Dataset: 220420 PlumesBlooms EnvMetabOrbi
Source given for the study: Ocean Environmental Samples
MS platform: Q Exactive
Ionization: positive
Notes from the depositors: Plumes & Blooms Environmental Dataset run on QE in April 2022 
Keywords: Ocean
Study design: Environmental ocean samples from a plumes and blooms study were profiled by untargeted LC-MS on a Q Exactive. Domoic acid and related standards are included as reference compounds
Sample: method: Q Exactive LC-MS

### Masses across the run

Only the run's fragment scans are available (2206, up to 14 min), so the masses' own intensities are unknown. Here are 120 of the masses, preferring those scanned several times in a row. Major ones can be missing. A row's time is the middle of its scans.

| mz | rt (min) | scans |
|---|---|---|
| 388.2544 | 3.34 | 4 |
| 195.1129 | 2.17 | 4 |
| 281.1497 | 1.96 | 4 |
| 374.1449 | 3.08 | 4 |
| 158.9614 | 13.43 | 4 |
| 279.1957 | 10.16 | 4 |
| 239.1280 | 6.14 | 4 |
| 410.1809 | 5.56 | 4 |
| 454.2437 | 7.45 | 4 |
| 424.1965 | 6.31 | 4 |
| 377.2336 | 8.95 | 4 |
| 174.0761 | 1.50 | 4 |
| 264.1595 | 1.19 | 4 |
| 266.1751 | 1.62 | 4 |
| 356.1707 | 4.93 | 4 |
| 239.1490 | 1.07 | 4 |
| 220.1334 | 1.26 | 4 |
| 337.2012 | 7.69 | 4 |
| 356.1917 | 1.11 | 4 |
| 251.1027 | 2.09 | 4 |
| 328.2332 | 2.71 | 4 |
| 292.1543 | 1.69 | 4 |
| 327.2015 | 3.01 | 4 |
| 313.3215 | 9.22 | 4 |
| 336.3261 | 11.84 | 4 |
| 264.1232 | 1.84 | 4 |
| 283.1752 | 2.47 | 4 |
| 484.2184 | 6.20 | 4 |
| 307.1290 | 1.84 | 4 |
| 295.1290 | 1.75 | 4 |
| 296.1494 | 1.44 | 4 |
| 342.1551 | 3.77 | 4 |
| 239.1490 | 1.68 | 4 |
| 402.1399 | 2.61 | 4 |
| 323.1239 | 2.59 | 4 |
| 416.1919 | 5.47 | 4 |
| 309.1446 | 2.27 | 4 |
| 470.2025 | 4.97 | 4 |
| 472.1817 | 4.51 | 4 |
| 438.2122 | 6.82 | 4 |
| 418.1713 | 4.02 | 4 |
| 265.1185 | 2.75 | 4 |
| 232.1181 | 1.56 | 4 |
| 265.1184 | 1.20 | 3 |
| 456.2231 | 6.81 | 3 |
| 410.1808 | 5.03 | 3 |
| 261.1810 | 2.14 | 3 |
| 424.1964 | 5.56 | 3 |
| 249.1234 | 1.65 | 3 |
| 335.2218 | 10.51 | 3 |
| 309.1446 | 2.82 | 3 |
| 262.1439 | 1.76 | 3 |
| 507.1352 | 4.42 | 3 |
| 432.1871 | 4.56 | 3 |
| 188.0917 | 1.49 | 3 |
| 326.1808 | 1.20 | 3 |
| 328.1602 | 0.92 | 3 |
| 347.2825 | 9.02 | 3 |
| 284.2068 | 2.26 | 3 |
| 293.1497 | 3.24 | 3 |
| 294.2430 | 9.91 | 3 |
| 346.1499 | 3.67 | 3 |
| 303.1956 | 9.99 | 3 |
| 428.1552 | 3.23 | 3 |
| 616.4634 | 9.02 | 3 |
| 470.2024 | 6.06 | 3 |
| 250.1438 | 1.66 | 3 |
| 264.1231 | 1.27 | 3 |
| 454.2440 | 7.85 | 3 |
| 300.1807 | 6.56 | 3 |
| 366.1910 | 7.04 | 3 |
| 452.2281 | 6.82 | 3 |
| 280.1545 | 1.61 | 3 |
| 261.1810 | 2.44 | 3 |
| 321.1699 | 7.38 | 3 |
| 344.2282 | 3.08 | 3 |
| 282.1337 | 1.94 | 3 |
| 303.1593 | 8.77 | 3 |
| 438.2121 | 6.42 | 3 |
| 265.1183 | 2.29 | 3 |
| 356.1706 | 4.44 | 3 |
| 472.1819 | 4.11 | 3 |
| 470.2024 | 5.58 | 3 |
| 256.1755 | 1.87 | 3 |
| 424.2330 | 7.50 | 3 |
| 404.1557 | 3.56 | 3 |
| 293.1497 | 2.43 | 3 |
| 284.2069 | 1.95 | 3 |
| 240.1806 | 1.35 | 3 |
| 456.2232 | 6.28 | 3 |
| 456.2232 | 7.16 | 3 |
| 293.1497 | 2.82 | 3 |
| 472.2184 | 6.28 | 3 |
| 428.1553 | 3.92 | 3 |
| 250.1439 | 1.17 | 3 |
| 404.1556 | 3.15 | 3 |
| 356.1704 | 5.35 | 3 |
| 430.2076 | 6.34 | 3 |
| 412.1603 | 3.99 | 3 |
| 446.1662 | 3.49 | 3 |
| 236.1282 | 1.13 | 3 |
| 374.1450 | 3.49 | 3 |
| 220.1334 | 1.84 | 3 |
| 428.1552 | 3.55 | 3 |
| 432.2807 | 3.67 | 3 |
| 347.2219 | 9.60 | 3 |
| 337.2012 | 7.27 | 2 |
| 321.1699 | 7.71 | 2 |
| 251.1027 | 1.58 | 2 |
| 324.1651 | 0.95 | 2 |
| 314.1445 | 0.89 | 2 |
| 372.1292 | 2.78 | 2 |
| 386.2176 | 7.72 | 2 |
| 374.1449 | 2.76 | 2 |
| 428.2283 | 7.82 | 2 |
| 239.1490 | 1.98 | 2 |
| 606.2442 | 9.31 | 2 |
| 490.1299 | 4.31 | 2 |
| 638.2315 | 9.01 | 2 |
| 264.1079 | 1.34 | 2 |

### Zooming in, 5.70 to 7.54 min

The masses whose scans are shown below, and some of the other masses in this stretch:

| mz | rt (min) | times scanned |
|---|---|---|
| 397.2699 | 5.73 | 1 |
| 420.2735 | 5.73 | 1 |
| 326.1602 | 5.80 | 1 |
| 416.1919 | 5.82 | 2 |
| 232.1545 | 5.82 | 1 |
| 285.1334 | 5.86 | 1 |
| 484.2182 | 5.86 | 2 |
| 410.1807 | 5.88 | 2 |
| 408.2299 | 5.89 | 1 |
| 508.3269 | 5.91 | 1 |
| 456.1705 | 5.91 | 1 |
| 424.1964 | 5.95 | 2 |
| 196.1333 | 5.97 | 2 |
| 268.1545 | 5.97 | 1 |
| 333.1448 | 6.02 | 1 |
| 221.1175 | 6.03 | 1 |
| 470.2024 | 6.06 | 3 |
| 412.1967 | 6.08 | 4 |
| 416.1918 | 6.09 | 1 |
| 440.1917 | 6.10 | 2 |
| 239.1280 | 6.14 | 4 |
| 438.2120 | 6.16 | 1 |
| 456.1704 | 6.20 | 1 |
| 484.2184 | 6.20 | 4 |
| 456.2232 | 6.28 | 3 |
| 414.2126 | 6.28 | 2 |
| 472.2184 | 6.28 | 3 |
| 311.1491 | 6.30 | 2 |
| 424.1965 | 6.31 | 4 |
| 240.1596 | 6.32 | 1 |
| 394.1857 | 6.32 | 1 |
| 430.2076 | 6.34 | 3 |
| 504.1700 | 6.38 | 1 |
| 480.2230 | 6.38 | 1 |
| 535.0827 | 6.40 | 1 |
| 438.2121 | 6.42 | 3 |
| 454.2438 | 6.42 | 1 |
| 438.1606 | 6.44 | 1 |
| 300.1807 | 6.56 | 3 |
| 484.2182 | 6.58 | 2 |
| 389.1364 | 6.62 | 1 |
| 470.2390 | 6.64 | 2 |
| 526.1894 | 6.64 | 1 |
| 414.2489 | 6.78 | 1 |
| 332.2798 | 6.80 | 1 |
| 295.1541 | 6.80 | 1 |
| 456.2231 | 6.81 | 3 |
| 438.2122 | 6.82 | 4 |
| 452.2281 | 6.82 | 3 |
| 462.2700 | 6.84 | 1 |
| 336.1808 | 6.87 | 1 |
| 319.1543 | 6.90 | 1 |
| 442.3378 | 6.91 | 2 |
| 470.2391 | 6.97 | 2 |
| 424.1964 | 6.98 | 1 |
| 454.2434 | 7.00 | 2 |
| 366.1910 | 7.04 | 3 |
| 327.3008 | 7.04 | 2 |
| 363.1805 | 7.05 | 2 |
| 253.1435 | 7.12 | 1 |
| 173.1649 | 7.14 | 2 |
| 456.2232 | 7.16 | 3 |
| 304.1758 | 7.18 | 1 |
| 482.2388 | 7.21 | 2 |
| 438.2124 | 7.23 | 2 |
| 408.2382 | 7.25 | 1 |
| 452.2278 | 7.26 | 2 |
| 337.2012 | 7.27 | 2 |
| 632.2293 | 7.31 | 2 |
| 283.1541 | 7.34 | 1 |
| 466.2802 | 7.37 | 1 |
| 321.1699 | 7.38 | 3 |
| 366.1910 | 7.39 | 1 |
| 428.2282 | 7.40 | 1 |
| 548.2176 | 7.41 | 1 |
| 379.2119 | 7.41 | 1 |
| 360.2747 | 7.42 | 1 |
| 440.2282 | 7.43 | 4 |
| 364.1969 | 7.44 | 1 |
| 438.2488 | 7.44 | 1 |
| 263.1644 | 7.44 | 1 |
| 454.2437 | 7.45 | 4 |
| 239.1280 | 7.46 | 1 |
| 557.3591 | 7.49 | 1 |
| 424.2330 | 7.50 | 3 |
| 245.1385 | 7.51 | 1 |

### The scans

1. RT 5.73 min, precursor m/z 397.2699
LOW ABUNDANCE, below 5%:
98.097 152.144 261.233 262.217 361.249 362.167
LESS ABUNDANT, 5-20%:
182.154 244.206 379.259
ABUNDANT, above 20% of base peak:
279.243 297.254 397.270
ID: C21H37N2O5+; most likely C21H36N2O5 as [M+H]+. No structure assigned. Estimated probability 0.85.
Fragment ions: 98.097: C6H12N+; 182.154: C11H20NO+; 244.206: C17H26N+; 262.217: C17H28NO+; 279.243: C17H31N2O+; 297.254: C17H33N2O2+; 379.259: C21H35N2O4+ (H2O lost); 397.270: C21H37N2O5+ precursor

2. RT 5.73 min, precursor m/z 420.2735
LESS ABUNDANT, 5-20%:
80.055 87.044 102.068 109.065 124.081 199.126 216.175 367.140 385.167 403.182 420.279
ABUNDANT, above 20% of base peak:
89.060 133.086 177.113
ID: Small ions: 133.086 C6H13O3+, 109.065 C7H9O+, 89.060 C4H9O2+, 87.044 C4H7O2+. Tentative formulas, best first: C24H38NO5+ 0.29. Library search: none.

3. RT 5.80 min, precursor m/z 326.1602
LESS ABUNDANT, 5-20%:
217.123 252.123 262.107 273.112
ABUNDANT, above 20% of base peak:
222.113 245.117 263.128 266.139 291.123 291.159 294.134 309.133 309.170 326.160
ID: Ion formula C16H24NO6+; adduct and structure open. Estimated probability 1.00.
Fragment ions: 217.123: C14H17O2+; 222.113: C12H16NO3+; 245.117: C15H17O3+; 252.123: C13H18NO4+ (C3H6O2 lost); 262.107: C14H16NO4+; 263.128: C15H19O4+ (CH5NO2 lost); 266.139: C14H20NO4+ (C2H4O2 lost); 273.112: C16H17O4+ (2 H2O + NH3 lost); 291.123: C16H19O5+ (H2O + NH3 lost); 294.134: C15H20NO5+ (CH4O lost); 309.133: C16H21O6+ (NH3 lost); 326.160: C16H24NO6+ precursor

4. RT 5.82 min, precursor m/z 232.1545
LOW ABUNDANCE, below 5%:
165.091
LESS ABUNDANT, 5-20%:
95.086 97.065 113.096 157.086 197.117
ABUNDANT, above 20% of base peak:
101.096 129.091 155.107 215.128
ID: Ion formula C11H22NO4+; adduct and structure open. Estimated probability 1.00.
Fragment ions: 95.086: C7H11+; 97.065: C6H9O+; 101.096: C6H13O+; 113.096: C7H13O+; 129.091: C7H13O2+; 155.107: C9H15O2+ (C2H7NO2 lost); 157.086: C8H13O3+ (C3H9NO lost); 197.117: C11H17O3+ (H2O + NH3 lost); 215.128: C11H19O4+ (NH3 lost)

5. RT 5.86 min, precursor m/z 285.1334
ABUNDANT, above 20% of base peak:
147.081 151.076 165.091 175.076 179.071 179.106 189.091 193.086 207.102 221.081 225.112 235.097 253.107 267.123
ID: C14H21O6+; most likely C14H20O6 as [M+H]+. No structure assigned. Estimated probability 0.96.
Fragment ions: 147.081: C10H11O+; 151.076: C9H11O2+; 165.091: C10H13O2+; 175.076: C11H11O2+; 179.071: C10H11O3+; 179.106: C11H15O2+; 189.091: C12H13O2+; 193.086: C11H13O3+ (C3H8O3 lost); 207.102: C12H15O3+ (C2H6O3 lost); 221.081: C12H13O4+; 225.112: C12H17O4+ (C2H4O2 lost); 235.097: C13H15O4+; 253.107: C13H17O5+ (CH4O lost); 267.123: C14H19O5+ (H2O lost)

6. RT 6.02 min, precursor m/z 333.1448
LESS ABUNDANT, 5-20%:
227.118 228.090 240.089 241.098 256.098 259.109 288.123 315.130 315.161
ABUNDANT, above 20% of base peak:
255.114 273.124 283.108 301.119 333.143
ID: C17H21N2O5+; most likely C17H20N2O5 as [M+H]+. No structure assigned. Estimated probability 0.86.
Fragment ions: 227.118: C14H15N2O+; 240.089: C14H12N2O2+•; 241.098: C14H13N2O2+ (C3H8O3 lost); 255.114: C15H15N2O2+ (C2H6O3 lost); 256.098: C15H14NO3+ (C2H7NO2 lost); 259.109: C14H15N2O3+ (C3H6O2 lost); 273.124: C15H17N2O3+ (C2H4O2 lost); 283.108: C16H15N2O3+; 288.123: C16H18NO4+ (CH3NO lost); 301.119: C16H17N2O4+ (CH4O lost); 333.143: C17H21N2O5+ precursor

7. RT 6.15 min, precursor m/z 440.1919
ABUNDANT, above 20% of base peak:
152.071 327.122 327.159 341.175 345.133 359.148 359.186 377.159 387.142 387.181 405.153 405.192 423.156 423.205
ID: Ion formula C21H30NO9+; adduct and structure open. Estimated probability 0.99.
Fragment ions: 152.071: C8H10NO2+; 327.122: C19H19O5+; 327.159: C20H23O4+; 345.133: C19H21O6+; 359.148: C20H23O6+; 377.159: C20H25O7+ (CH5NO2 lost)

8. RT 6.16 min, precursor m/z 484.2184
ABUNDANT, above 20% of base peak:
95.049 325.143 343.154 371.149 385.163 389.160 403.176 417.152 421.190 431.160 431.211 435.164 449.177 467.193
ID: Ion formula C23H34NO10+; adduct and structure open. Estimated probability 1.00.
Fragment ions: 95.049: C6H7O+; 325.143: C20H21O4+; 343.154: C20H23O5+; 371.149: C21H23O6+; 389.160: C21H25O7+; 403.176: C22H27O7+

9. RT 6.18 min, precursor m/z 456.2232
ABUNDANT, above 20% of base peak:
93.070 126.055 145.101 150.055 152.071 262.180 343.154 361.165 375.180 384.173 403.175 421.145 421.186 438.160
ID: Tentative composition C22H34NO9+. Estimated probability 0.72.
Fragment ions: 93.070: C7H9+; 145.101: C11H13+; 150.055: C8H8NO2+; 152.071: C8H10NO2+; 262.180: C16H24NO2+; 343.154: C20H23O5+; 361.165: C20H25O6+; 375.180: C21H27O6+; 403.175: C22H27O7+ (2 H2O + NH3 lost); 421.186: C22H29O8+ (H2O + NH3 lost)

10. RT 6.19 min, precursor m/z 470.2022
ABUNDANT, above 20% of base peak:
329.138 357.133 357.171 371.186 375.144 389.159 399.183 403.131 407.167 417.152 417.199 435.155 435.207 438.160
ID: Ion formula C22H32NO10+; adduct and structure open. Estimated probability 0.96.
Fragment ions: 329.138: C19H21O5+; 357.133: C20H21O6+; 357.171: C21H25O5+; 375.144: C20H23O7+; 389.159: C21H25O7+; 417.199: C19H31NO9+•

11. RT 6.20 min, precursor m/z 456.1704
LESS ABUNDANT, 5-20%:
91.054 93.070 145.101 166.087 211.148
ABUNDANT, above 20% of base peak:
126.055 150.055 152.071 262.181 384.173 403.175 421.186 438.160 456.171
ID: Mass differences fit H2O to 438.160. Small ions: 166.087 C9H12NO2+, 152.071 C8H10NO2+, 145.101 C11H13+, 126.055 C6H8NO2+, 93.070 C7H9+, 91.054 C7H7+. No formula scored well. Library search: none.

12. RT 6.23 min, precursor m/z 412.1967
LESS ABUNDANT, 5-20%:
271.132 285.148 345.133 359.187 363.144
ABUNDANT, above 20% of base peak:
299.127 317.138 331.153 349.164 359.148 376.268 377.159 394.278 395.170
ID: C20H30NO8+; most likely C20H26O8 as [M+NH4]+. No structure assigned. Estimated probability 0.99.
Fragment ions: 299.127: C18H19O4+; 317.138: C18H21O5+; 331.153: C19H23O5+; 345.133: C19H21O6+; 349.164: C19H25O6+ (CH5NO2 lost); 359.148: C20H23O6+ (2 H2O + NH3 lost); 363.144: C19H23O7+; 377.159: C20H25O7+ (H2O + NH3 lost); 395.170: C20H27O8+ (NH3 lost)

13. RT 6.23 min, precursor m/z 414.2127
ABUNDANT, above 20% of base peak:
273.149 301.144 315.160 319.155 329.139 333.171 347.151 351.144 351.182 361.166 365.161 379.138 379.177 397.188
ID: C20H32NO8+; most likely C20H28O8 as [M+NH4]+. No structure assigned. Estimated probability 1.00.
Fragment ions: 273.149: C17H21O3+; 301.144: C18H21O4+; 315.160: C19H23O4+; 319.155: C18H23O5+; 329.139: C19H21O5+; 333.171: C19H25O5+; 351.144: C18H23O7+; 361.166: C20H25O6+ (2 H2O + NH3 lost)

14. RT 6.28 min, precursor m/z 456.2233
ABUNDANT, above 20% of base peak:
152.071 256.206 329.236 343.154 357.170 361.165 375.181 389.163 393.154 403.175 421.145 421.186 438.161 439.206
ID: Tentative composition C22H34NO9+. Estimated probability 0.80.
Fragment ions: 152.071: C8H10NO2+; 256.206: C18H26N+; 343.154: C20H23O5+; 357.170: C21H25O5+; 361.165: C20H25O6+; 375.181: C21H27O6+; 393.154: C20H25O8+; 403.175: C22H27O7+ (2 H2O + NH3 lost); 421.186: C22H29O8+ (H2O + NH3 lost)

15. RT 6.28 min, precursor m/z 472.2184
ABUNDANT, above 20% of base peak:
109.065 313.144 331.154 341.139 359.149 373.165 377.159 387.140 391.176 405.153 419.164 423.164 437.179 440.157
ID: Ion formula C22H34NO10+; adduct and structure open. Estimated probability 1.00.
Fragment ions: 109.065: C7H9O+; 313.144: C19H21O4+; 331.154: C19H23O5+; 341.139: C20H21O5+; 359.149: C20H23O6+; 373.165: C21H25O6+; 377.159: C20H25O7+; 391.176: C21H27O7+

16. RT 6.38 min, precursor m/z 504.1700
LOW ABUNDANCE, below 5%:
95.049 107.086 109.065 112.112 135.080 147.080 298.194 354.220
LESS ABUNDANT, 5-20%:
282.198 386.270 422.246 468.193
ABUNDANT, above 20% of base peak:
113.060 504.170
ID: Mass differences fit HCl to 468.193. Small ions: 135.080 C9H11O+, 113.060 C6H9O2+, 112.112 C7H14N+, 109.065 C7H9O+, 107.086 C8H11+, 95.049 C6H7O+. No formula scored well. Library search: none.

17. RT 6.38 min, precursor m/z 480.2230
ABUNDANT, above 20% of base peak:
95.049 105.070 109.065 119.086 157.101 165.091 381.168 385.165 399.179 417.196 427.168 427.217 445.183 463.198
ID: C24H34NO9+; most likely C24H30O9 as [M+NH4]+. No structure assigned. Estimated probability 0.92.
Fragment ions: 95.049: C6H7O+; 105.070: C8H9+; 109.065: C7H9O+; 119.086: C9H11+; 157.101: C12H13+; 165.091: C10H13O2+; 385.165: C22H25O6+; 399.179: C23H27O6+; 463.198: C24H31O9+ (NH3 lost)

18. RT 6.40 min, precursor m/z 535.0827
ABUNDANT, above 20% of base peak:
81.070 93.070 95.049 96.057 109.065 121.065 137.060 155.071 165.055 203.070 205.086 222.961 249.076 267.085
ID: Small ions: 155.071 C8H11O3+, 137.060 C8H9O2+, 121.065 C8H9O+, 109.065 C7H9O+, 95.049 C6H7O+, 93.070 C7H9+, 81.070 C6H9+. No formula scored well. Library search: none.

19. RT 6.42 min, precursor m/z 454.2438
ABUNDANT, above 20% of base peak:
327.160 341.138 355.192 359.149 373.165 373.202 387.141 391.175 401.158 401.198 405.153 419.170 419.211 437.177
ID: C23H36NO8+; most likely C23H32O8 as [M+NH4]+. No structure assigned.

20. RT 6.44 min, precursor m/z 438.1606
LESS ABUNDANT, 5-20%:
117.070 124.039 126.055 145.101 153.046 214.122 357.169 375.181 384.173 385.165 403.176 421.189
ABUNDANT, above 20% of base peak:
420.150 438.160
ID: Mass differences fit H2O to 420.150. Small ions: 145.101 C11H13+, 126.055 C6H8NO2+, 124.039 C6H6NO2+, 117.070 C9H9+. No formula scored well. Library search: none.

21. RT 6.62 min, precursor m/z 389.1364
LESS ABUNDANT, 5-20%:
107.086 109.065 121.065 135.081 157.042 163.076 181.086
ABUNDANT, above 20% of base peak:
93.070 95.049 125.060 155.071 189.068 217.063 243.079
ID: Tentative composition C19H26KO6+. Another ion of the same compound would help confirm this. Estimated probability 0.67.
Fragment ions: 93.070: C7H9+; 95.049: C6H7O+; 107.086: C8H11+; 109.065: C7H9O+; 121.065: C8H9O+; 125.060: C7H9O2+; 135.081: C9H11O+; 155.071: C8H11O3+; 157.042: C9H10K+; 163.076: C10H11O2+; 181.086: C10H13O3+; 189.068: C10H14KO+; 217.063: C11H14KO2+; 243.079: C13H16KO2+

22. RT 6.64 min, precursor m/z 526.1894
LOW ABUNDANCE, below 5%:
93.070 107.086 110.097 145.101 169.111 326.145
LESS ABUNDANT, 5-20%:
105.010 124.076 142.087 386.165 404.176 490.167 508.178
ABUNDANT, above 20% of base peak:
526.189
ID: Tentative composition C22H33NNaO12+. Another ion of the same compound would help confirm this. Estimated probability 0.56.
Fragment ions: 93.070: C7H9+; 107.086: C8H11+; 110.097: C7H12N+; 124.076: C7H10NO+; 142.087: C7H12NO2+; 145.101: C11H13+; 326.145: C12H24NO9+; 386.165: C14H28NO11+; 404.176: C14H30NO12+; 508.178: C22H31NNaO11+ (H2O lost); 526.189: C22H33NNaO12+ precursor

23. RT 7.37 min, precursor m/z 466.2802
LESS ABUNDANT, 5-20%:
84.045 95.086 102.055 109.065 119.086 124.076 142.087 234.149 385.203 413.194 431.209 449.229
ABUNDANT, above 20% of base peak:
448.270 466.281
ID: Ion formula C25H40NO7+; adduct and structure open. Estimated probability 1.00.
Fragment ions: 84.045: C4H6NO+; 95.086: C7H11+; 102.055: C4H8NO2+; 109.065: C7H9O+; 119.086: C9H11+; 124.076: C7H10NO+; 142.087: C7H12NO2+; 234.149: C14H20NO2+; 448.270: C25H38NO6+ (H2O lost); 466.281: C25H40NO7+ precursor

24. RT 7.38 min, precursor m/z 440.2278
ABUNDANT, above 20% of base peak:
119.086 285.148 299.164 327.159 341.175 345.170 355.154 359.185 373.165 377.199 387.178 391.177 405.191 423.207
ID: C22H34NO8+; most likely C22H30O8 as [M+NH4]+. No structure assigned. Estimated probability 0.98.
Fragment ions: 119.086: C9H11+; 299.164: C19H23O3+; 327.159: C20H23O4+; 341.175: C21H25O4+; 345.170: C20H25O5+; 355.154: C21H23O5+; 359.185: C21H27O5+; 373.165: C21H25O6+; 405.191: C22H29O7+ (H2O + NH3 lost)

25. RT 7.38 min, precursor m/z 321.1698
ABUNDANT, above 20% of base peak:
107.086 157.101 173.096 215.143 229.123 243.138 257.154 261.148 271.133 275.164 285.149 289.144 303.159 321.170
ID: Ion formula C18H25O5+; adduct and structure open. Estimated probability 1.00.
Fragment ions: 107.086: C8H11+; 157.101: C12H13+; 173.096: C12H13O+; 215.143: C15H19O+; 229.123: C15H17O2+ (C3H8O3 lost); 243.138: C16H19O2+ (C2H6O3 lost); 257.154: C17H21O2+ (CH2O2 + H2O lost); 261.148: C16H21O3+ (C2H4O2 lost); 271.133: C17H19O3+; 275.164: C17H23O3+ (CH2O2 lost); 285.149: C18H21O3+ (2 H2O lost); 289.144: C17H21O4+ (CH4O lost); 303.159: C18H23O4+ (H2O lost); 321.170: C18H25O5+ precursor

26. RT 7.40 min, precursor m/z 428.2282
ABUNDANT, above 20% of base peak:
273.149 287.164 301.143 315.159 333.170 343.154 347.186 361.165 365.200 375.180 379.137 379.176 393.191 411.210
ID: C21H34NO8+; most likely C21H30O8 as [M+NH4]+. No structure assigned. Estimated probability 0.96.
Fragment ions: 287.164: C18H23O3+; 301.143: C18H21O4+; 315.159: C19H23O4+; 333.170: C19H25O5+; 343.154: C20H23O5+; 347.186: C20H27O5+; 361.165: C20H25O6+; 375.180: C21H27O6+ (2 H2O + NH3 lost); 379.176: C20H27O7+; 393.191: C21H29O7+ (H2O + NH3 lost)

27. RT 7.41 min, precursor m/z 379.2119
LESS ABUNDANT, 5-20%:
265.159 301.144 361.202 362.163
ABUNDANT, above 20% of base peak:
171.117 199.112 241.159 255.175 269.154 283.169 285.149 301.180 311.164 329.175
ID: Ion formula C21H31O6+; adduct and structure open. Estimated probability 0.97.
Fragment ions: 171.117: C13H15+; 199.112: C14H15O+; 241.159: C17H21O+; 255.175: C18H23O+; 265.159: C19H21O+; 269.154: C18H21O2+; 283.169: C19H23O2+; 285.149: C18H21O3+; 301.144: C18H21O4+; 301.180: C19H25O3+ (C2H6O3 lost); 311.164: C20H23O3+; 329.175: C20H25O4+; 361.202: C21H29O5+ (H2O lost)

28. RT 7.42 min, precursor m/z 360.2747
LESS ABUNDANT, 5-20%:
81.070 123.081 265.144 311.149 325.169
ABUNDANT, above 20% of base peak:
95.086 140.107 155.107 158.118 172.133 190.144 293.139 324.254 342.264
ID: C19H38NO5+; most likely C19H37NO5 as [M+H]+. No structure assigned. Estimated probability 0.95.
Fragment ions: 81.070: C6H9+; 95.086: C7H11+; 123.081: C8H11O+; 140.107: C8H14NO+; 155.107: C9H15O2+; 158.118: C8H16NO2+; 172.133: C9H18NO2+; 190.144: C9H20NO3+; 324.254: C19H34NO3+ (2 H2O lost); 342.264: C19H36NO4+ (H2O lost)

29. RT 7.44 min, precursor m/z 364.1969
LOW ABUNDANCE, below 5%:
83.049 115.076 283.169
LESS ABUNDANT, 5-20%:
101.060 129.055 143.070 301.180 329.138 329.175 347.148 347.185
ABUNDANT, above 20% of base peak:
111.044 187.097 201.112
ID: C16H30NO8+; most likely C16H26O8 as [M+NH4]+. No structure assigned. Estimated probability 0.96. Likely class: Carboxylic acids and derivatives.
Fragment ions: 83.049: C5H7O+; 101.060: C5H9O2+; 111.044: C6H7O2+; 129.055: C6H9O3+; 143.070: C7H11O3+; 187.097: C9H15O4+; 201.112: C10H17O4+

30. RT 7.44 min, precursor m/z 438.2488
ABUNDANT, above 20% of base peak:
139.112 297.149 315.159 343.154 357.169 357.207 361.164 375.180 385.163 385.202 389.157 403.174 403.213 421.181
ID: C23H36NO7+; most likely C23H32O7 as [M+NH4]+. No structure assigned. Estimated probability 0.94.
Fragment ions: 139.112: C9H15O+; 343.154: C20H23O5+; 357.207: C22H29O4+; 361.164: C20H25O6+; 375.180: C21H27O6+; 385.202: C23H29O5+ (2 H2O + NH3 lost)

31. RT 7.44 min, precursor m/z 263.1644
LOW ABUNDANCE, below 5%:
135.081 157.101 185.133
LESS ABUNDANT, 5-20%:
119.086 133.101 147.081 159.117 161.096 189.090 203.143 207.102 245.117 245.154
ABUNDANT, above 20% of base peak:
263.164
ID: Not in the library, but it fragments like Terrecyclic Acid (C=C1C(=O)CC2C3CCC(C(=O)O)C12CC3(C)C) offset by +14.0157 = +CH2. Formula C16H22O3, [M+H]+. The link is tentative.
Fragment ions: 119.086: C9H11+; 133.101: C10H13+; 147.081: C10H11O+; 157.101: C12H13+; 159.117: C12H15+; 161.096: C11H13O+; 185.133: C14H17+ (C2H6O3 lost); 189.090: C12H13O2+ (C4H10O lost); 203.143: C14H19O+ (C2H4O2 lost); 207.102: C12H15O3+ (C4H8 lost); 245.154: C16H21O2+ (H2O lost); 263.164: C16H23O3+ precursor

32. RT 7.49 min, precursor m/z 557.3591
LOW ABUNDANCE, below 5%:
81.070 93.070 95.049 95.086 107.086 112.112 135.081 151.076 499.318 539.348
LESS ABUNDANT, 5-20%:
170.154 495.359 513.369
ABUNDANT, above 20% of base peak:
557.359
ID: Ion formula C32H49N2O6+; adduct and structure open. Estimated probability 0.99.
Fragment ions: 81.070: C6H9+; 93.070: C7H9+; 95.049: C6H7O+; 95.086: C7H11+; 107.086: C8H11+; 112.112: C7H14N+; 135.081: C9H11O+; 151.076: C9H11O2+; 170.154: C10H20NO+; 495.359: C31H47N2O3+ (CH2O3 lost); 499.318: C29H43N2O5+ (C3H6O lost); 513.369: C31H49N2O4+ (CO2 lost); 539.348: C32H47N2O5+ (H2O lost); 557.359: C32H49N2O6+ precursor

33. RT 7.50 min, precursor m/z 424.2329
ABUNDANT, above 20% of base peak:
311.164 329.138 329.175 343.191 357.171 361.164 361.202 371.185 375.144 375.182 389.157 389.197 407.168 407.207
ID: C22H34NO7+; most likely C22H30O7 as [M+NH4]+. No structure assigned. Estimated probability 0.96.
Fragment ions: 311.164: C20H23O3+; 329.138: C19H21O5+; 329.175: C20H25O4+; 343.191: C21H27O4+; 357.171: C21H25O5+; 361.164: C20H25O6+; 361.202: C21H29O5+ (CH5NO2 lost); 371.185: C22H27O5+ (2 H2O + NH3 lost); 375.182: C21H27O6+; 389.197: C22H29O6+ (H2O + NH3 lost); 407.207: C22H31O7+ (NH3 lost)

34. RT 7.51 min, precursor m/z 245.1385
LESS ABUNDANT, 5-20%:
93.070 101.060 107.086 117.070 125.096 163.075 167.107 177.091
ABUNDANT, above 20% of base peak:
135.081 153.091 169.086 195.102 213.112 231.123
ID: C12H21O5+; most likely C12H20O5 as [M+H]+. No structure assigned. Estimated probability 0.95.
Fragment ions: 93.070: C7H9+; 101.060: C5H9O2+; 107.086: C8H11+; 117.070: C9H9+; 125.096: C8H13O+; 135.081: C9H11O+; 153.091: C9H13O2+ (C3H8O3 lost); 163.075: C10H11O2+; 167.107: C10H15O2+ (C2H6O3 lost); 169.086: C9H13O3+ (C3H8O2 lost); 177.091: C11H13O2+; 195.102: C11H15O3+; 213.112: C11H17O4+ (CH4O lost); 231.123: C11H19O5+ (CH2 lost)

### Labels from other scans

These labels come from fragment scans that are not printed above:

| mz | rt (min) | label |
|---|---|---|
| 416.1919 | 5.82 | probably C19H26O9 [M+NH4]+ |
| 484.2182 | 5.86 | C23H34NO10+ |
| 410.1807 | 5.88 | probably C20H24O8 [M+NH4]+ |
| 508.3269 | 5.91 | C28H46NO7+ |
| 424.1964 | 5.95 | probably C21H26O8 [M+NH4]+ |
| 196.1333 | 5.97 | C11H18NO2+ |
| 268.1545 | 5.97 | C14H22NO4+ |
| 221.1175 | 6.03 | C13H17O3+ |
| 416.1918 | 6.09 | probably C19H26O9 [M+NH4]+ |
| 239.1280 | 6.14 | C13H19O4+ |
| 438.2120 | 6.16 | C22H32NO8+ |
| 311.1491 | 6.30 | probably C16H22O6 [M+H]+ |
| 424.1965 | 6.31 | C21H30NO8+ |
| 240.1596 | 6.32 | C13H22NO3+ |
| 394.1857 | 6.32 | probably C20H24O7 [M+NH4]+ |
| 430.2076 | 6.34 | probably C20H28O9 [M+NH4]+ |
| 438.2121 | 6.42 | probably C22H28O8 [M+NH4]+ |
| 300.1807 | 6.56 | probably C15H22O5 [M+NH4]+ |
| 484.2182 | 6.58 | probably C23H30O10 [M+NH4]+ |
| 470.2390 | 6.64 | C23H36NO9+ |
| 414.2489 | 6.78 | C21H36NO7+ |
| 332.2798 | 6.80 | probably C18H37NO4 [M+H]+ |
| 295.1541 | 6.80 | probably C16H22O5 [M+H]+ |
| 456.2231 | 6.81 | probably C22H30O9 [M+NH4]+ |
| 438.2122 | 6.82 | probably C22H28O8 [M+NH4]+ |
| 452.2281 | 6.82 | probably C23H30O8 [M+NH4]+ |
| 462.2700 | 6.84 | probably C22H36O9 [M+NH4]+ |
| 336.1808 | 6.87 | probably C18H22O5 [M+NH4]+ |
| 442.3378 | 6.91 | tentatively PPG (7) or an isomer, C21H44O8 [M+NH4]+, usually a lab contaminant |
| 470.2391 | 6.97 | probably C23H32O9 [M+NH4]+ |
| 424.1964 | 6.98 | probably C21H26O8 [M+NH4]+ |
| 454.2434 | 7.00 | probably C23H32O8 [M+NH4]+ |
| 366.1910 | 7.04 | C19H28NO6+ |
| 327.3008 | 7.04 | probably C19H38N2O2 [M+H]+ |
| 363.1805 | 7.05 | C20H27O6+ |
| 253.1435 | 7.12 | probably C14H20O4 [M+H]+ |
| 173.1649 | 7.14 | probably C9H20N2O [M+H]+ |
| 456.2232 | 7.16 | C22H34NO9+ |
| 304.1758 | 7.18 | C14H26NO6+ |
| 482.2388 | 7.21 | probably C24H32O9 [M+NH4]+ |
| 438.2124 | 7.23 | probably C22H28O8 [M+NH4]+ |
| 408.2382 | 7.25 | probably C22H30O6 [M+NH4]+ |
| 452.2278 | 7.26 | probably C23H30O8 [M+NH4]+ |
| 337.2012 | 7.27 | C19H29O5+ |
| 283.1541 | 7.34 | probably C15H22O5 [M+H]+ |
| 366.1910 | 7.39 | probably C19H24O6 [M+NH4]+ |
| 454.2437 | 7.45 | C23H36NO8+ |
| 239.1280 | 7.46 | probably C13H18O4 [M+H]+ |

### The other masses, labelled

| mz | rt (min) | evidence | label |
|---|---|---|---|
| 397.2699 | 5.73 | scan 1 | probably C21H36N2O5 [M+H]+ |
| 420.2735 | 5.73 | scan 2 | unknown |
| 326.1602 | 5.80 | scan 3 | C16H24NO6+ |
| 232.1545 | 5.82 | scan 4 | C11H22NO4+ |
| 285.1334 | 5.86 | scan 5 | probably C14H20O6 [M+H]+ |
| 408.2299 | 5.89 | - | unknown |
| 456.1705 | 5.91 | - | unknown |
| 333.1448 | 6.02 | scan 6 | probably C17H20N2O5 [M+H]+ |
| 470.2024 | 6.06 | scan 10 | C22H32NO10+ |
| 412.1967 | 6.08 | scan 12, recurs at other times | probably C20H26O8 [M+NH4]+ (perhaps background, or a peak's tail) |
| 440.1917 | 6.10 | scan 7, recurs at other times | C21H30NO9+ (perhaps background, or a peak's tail) |
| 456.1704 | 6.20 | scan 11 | unknown |
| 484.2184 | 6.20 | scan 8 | C23H34NO10+ |
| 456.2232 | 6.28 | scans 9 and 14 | tentatively C22H34NO9+ |
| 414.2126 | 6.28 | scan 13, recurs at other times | probably C20H28O8 [M+NH4]+ (perhaps background, or a peak's tail) |
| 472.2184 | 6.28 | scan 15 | C22H34NO10+ |
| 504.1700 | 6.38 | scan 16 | unknown |
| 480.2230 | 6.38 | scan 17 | probably C24H30O9 [M+NH4]+ |
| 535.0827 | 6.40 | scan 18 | unknown |
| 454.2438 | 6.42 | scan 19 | probably C23H32O8 [M+NH4]+ |
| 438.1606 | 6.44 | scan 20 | unknown |
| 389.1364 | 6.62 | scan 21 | tentatively C19H26KO6+ |
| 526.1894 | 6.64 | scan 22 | tentatively C22H33NNaO12+ |
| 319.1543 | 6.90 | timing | probably [M+H]+ of the molecule that gives 336.1808 (C18H22O5) |
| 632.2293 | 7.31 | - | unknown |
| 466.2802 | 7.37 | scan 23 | C25H40NO7+ |
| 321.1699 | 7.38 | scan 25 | C18H25O5+ |
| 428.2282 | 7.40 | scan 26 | probably C21H30O8 [M+NH4]+ |
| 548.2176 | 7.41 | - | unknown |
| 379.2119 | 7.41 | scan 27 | C21H31O6+ |
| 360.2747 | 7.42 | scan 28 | probably C19H37NO5 [M+H]+ |
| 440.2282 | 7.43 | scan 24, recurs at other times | probably C22H30O8 [M+NH4]+ (perhaps background, or a peak's tail) |
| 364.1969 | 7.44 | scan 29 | probably C16H26O8 [M+NH4]+ |
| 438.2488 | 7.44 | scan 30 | probably C23H32O7 [M+NH4]+ |
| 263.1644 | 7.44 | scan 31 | probably C16H22O3 [M+H]+ |
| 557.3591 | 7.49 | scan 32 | C32H49N2O6+ |
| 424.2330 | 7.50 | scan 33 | probably C22H30O7 [M+NH4]+ |
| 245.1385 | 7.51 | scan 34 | probably C12H20O5 [M+H]+ |

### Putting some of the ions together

- At 6.87 min, 2 masses probably come from one molecule, C18H22O5: 336.1808 [M+NH4]+ and 319.1543 [M+H]+.